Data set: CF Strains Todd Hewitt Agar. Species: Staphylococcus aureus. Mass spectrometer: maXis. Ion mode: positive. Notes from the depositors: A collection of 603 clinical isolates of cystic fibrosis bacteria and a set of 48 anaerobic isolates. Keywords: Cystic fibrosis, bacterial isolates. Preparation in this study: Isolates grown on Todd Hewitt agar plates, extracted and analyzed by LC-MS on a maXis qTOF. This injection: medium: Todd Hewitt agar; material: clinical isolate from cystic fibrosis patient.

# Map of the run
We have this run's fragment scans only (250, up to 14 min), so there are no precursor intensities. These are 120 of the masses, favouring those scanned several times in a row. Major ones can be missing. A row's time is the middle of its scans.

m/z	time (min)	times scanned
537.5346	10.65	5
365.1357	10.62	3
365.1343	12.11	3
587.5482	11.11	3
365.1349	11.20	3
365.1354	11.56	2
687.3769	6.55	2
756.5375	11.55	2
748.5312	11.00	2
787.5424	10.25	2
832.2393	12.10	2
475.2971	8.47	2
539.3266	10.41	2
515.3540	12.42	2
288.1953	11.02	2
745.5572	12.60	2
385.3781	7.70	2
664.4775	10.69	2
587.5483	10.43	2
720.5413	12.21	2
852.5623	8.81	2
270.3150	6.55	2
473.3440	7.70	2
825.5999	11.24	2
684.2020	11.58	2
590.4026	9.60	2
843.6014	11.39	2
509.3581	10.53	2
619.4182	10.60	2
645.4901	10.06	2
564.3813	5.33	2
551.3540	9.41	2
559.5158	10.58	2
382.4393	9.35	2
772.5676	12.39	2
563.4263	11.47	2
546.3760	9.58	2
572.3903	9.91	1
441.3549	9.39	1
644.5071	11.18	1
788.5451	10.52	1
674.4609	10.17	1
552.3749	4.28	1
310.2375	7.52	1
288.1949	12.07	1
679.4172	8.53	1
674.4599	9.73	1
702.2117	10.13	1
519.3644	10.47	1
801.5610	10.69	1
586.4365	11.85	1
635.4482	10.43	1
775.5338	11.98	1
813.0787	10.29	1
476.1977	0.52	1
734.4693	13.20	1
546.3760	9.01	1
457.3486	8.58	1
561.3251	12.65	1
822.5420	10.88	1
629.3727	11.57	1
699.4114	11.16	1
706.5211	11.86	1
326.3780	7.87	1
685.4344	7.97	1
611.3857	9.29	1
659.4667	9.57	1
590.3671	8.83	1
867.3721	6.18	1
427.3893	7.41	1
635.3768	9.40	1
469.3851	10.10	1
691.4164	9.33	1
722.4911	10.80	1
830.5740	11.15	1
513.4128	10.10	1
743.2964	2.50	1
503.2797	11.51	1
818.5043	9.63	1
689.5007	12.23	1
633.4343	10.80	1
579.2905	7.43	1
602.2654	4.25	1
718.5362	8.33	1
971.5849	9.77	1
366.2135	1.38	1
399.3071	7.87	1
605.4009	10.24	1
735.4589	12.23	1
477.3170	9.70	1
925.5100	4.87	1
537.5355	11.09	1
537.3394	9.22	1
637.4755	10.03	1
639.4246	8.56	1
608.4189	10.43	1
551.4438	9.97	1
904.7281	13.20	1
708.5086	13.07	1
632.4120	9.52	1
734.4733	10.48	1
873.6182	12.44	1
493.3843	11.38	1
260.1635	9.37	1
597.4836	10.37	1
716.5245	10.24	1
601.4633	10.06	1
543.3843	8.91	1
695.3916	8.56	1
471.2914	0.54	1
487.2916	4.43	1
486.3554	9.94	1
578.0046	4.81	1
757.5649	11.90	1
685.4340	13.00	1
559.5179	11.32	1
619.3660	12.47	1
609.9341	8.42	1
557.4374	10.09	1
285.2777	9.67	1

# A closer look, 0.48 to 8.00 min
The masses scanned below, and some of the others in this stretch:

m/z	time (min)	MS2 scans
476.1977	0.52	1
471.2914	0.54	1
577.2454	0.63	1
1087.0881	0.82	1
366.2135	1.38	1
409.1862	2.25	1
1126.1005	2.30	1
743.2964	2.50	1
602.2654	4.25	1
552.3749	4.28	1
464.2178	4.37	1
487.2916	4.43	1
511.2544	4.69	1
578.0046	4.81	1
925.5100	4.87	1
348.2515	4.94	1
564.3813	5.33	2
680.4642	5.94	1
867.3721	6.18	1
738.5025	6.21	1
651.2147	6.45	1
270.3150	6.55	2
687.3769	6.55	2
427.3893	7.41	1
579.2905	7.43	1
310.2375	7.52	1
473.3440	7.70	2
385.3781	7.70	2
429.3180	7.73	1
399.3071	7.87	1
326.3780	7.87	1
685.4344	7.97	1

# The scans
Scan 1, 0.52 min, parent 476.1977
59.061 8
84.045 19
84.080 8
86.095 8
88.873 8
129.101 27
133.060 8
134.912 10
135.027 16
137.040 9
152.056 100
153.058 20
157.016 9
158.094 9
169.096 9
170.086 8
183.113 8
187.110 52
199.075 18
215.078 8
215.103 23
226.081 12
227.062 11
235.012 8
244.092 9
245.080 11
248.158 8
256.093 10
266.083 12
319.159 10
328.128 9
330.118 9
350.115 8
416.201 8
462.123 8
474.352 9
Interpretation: Ion C18H30N5O10+, likely [M+H]+ of C18H29N5O10; structure open. This scan alone may not settle the call.
Possible structures for C18H29N5O10 [M+H]+ (probability):
  CC(C)C(NC(=O)C(N)CC(=O)O)C(=O)NC(CCC(=O)O)C(=O)NC(CC(N)=O)C(=O)O (in silico) (0.15)
  other (0.85)

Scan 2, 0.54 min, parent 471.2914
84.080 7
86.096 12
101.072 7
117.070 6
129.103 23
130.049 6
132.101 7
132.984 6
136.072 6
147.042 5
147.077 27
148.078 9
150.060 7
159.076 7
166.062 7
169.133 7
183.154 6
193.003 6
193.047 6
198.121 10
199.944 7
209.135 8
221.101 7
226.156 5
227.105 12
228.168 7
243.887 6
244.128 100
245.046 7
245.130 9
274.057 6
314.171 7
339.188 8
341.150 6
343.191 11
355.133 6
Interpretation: Ion C21H39N6O6+, likely [M+H]+ of C21H38N6O6; structure open. This scan alone may not settle the call.
Possible structures for C21H38N6O6 [M+H]+ (probability):
  CC(C)C(NC(=O)C(N)CCCCN)C(=O)N1CCCC1C(=O)NC(CCC(N)=O)C(=O)O (in silico) (0.14)
  other (0.86)

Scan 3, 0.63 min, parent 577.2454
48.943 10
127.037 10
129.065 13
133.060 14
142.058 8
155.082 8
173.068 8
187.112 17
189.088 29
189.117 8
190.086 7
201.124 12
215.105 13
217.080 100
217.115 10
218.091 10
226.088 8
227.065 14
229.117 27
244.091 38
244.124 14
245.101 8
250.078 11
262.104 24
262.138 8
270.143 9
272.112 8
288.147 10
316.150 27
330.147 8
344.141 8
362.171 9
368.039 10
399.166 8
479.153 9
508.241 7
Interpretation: Ion C22H37N6O12+, likely [M+H]+ of C22H36N6O12; structure open. Likely class: Carboxylic acids and derivatives.

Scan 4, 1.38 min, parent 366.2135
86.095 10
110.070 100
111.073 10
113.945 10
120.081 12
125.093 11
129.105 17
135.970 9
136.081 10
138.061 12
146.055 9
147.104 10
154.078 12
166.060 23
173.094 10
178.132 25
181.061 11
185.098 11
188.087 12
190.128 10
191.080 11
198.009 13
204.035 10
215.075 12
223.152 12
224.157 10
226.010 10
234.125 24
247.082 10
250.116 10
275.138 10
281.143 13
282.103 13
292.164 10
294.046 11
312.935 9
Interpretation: Peaks explained: 215.075 C7H11N4O4+, 191.080 C10H11N2O2+, 178.132 C10H16N3+, 166.060 C7H8N3O2+, 120.081 C8H10N+, 110.070 C5H8N3+. Ion formula probably C17H28N5O4+.
Possible structures for C17H27N5O4 [M+H]+ (probability):
  CCC(C)C(N)C(=O)NC(Cc1cnc[nH]1)C(=O)N1CCCC1C(=O)O (0.14)
  CCC(C)C(NC(=O)C(N)Cc1cnc[nH]1)C(=O)N1CCCC1C(=O)O (0.08)
  CC(C)CC(NC(=O)C(Cc1cnc[nH]1)NC(=O)C1CCCN1)C(=O)O (0.08)
  CCC(C)C(NC(=O)C(Cc1cnc[nH]1)NC(=O)C1CCCN1)C(=O)O (0.06)
  CC(C)CC(NC(=O)C1CCCN1C(=O)C(N)Cc1cnc[nH]1)C(=O)O (0.05)
  other (0.59)

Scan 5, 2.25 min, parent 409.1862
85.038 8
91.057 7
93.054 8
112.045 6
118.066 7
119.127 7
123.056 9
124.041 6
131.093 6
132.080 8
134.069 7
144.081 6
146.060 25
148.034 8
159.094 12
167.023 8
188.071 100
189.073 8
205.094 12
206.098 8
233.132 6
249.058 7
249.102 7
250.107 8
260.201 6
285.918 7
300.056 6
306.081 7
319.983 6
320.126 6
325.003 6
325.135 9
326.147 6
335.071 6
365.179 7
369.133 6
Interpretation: Ion C22H25N4O4+, likely [M+H]+ of C22H24N4O4; structure open.

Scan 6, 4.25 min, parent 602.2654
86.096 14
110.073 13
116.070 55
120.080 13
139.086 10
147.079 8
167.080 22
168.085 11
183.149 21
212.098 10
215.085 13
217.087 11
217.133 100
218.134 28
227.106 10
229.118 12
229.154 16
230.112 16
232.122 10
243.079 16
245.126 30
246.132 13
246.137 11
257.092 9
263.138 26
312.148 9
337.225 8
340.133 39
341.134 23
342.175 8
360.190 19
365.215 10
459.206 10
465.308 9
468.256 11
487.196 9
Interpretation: Ion C29H40N5O7S+, likely [M+H]+ of C29H39N5O7S; structure open. This scan alone may not settle the call.
Possible structures for C29H39N5O7S [M+H]+ (probability):
  CSCCC(NC(=O)C1CCC(=O)N1)C(=O)N1CCCC1C(=O)NC(Cc1ccccc1)C(=O)N1CCCC1C(=O)O (in silico) (0.12)
  other (0.88)

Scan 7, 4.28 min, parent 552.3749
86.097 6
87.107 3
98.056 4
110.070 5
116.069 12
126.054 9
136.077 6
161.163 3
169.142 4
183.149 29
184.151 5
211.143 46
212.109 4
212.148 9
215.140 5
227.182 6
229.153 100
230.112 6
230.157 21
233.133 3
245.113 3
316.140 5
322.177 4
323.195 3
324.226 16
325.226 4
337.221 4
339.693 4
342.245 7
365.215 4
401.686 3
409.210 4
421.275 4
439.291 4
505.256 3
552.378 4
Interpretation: Ion C28H50N5O6+, likely [M+H]+ of C28H49N5O6; structure open.
Possible structures for C28H49N5O6 [M+H]+ (probability):
  CCC(C)C(N)C(=O)N1CCCC1C(=O)NC(C(=O)N1CCCC1C(=O)NC(C(=O)O)C(C)CC)C(C)CC (in silico) (0.16)
  CC(C)CC(N)C(=O)N1CCCC1C(=O)NC(CC(C)C)C(=O)N1CCCC1C(=O)NC(CC(C)C)C(=O)O (0.07)
  other (0.77)

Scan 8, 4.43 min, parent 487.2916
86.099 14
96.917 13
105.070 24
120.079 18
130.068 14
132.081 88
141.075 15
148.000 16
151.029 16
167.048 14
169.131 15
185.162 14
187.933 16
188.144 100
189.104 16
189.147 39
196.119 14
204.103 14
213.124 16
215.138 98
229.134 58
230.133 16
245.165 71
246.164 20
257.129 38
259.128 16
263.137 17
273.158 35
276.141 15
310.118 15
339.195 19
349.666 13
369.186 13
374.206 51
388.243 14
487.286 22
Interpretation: Ion C26H39N4O5+, likely [M+H]+ of C26H38N4O5; structure open. This scan alone may not settle the call.

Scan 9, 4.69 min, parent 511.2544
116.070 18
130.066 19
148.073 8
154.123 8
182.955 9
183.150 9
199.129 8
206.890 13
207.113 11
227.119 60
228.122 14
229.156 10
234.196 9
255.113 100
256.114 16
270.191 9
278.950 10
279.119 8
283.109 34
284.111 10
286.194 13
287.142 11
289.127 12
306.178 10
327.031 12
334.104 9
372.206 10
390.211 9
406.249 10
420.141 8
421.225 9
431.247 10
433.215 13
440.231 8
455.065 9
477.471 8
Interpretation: Ion C27H35N4O6+, likely [M+H]+ of C27H34N4O6; structure open. This scan alone may not settle the call.

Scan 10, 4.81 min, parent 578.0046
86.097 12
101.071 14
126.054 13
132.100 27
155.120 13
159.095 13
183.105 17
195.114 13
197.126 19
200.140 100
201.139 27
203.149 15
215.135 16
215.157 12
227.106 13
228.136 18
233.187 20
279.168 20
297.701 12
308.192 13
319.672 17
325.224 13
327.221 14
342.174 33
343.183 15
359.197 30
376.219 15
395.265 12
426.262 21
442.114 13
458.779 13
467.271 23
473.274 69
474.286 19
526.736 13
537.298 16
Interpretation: By mass alone: 101.071 C4H9N2O+, 86.097 C5H12N+.

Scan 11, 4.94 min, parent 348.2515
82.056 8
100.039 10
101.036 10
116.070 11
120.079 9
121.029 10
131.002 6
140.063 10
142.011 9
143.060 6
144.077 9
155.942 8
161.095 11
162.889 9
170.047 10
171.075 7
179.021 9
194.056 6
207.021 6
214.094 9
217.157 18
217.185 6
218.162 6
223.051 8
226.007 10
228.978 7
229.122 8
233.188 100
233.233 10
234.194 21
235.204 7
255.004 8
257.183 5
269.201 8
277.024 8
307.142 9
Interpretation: Assigned ions: 233.188 C16H25O+, 217.157 C15H21O+, 161.095 C11H13O+, 116.070 C5H10NO2+. Ion formula probably C21H34NO3+.

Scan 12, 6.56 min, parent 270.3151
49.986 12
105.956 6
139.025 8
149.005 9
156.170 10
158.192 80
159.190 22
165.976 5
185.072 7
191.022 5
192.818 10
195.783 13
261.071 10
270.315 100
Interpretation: Ion formula C18H40N+; adduct and structure open. This scan alone may not settle the call.

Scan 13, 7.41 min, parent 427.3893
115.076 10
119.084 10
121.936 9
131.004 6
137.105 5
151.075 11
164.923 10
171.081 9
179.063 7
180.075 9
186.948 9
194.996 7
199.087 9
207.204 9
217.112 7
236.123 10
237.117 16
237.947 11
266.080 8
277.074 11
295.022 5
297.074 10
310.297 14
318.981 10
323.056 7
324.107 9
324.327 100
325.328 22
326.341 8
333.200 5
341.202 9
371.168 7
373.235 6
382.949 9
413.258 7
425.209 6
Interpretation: Ion formula probably C25H51N2O3+.
Possible structures for C25H50N2O3 [M+H]+ (probability):
  carboxymethyl-dimethyl-[3-(octadecanoylamino)propyl]azanium, CCCCCCCCCCCCCCCCCC(=O)NCCC[N+](C)(C)CC(=O)[O-] (0.37)
  other (0.63)

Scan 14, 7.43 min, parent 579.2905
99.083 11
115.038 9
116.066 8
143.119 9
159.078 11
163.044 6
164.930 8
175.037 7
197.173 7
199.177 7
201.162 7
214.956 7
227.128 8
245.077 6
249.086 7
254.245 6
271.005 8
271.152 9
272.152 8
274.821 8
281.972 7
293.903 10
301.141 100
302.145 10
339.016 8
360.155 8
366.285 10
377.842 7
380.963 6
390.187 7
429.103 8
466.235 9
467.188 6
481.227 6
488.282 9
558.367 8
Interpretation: Ion formula probably C32H44NaO8+. This scan alone may not settle the call.

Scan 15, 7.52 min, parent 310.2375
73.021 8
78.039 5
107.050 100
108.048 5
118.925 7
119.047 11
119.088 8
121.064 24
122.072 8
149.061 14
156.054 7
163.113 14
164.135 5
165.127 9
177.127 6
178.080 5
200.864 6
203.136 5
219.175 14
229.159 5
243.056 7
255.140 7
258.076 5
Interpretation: Ion formula C18H32NO3+; adduct and structure open.

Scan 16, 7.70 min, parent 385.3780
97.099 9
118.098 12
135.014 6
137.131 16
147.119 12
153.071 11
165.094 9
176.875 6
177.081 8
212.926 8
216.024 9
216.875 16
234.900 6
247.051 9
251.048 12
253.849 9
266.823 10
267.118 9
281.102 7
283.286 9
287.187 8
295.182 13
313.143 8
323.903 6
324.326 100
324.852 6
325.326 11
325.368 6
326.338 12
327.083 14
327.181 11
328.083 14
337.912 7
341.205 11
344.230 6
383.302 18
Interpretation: Ion formula probably C23H49N2O2+. This scan alone may not settle the call.

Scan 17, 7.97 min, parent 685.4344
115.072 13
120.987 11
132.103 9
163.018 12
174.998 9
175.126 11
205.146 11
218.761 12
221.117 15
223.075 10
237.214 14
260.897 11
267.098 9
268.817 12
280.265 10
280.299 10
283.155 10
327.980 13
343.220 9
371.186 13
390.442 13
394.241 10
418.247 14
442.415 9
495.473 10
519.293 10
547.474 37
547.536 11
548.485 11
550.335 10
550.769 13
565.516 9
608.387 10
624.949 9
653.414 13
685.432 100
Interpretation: Ion formula C42H63NaO4P+; adduct and structure open. Another ion of the same compound would help confirm this. Much of the strong signal is not assigned to this ion.

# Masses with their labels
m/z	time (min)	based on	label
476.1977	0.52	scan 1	probably C18H29N5O10 [M+H]+
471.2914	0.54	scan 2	probably C21H38N6O6 [M+H]+
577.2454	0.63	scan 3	probably C22H36N6O12 [M+H]+
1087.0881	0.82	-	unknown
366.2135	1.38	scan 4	tentatively C17H28N5O4+
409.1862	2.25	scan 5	probably C22H24N4O4 [M+H]+
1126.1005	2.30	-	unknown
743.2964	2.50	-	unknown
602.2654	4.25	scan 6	probably C29H39N5O7S [M+H]+
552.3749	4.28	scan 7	probably C28H49N5O6 [M+H]+
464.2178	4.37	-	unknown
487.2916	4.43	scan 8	probably C26H38N4O5 [M+H]+
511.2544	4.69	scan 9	probably C27H34N4O6 [M+H]+
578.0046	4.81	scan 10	unknown
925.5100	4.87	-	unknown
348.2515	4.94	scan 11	tentatively C21H34NO3+
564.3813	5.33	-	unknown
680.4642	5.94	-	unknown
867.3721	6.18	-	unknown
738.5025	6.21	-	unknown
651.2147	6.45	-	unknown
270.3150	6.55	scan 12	probably C18H40N+
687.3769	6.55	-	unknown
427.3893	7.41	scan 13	tentatively C25H51N2O3+
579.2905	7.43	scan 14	tentatively C32H44NaO8+
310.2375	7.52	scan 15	C18H32NO3+
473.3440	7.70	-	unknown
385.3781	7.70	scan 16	tentatively C23H49N2O2+
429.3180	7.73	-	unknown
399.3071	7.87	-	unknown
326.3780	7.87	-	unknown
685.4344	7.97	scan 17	probably C42H63NaO4P+ (the spectrum may be mixed)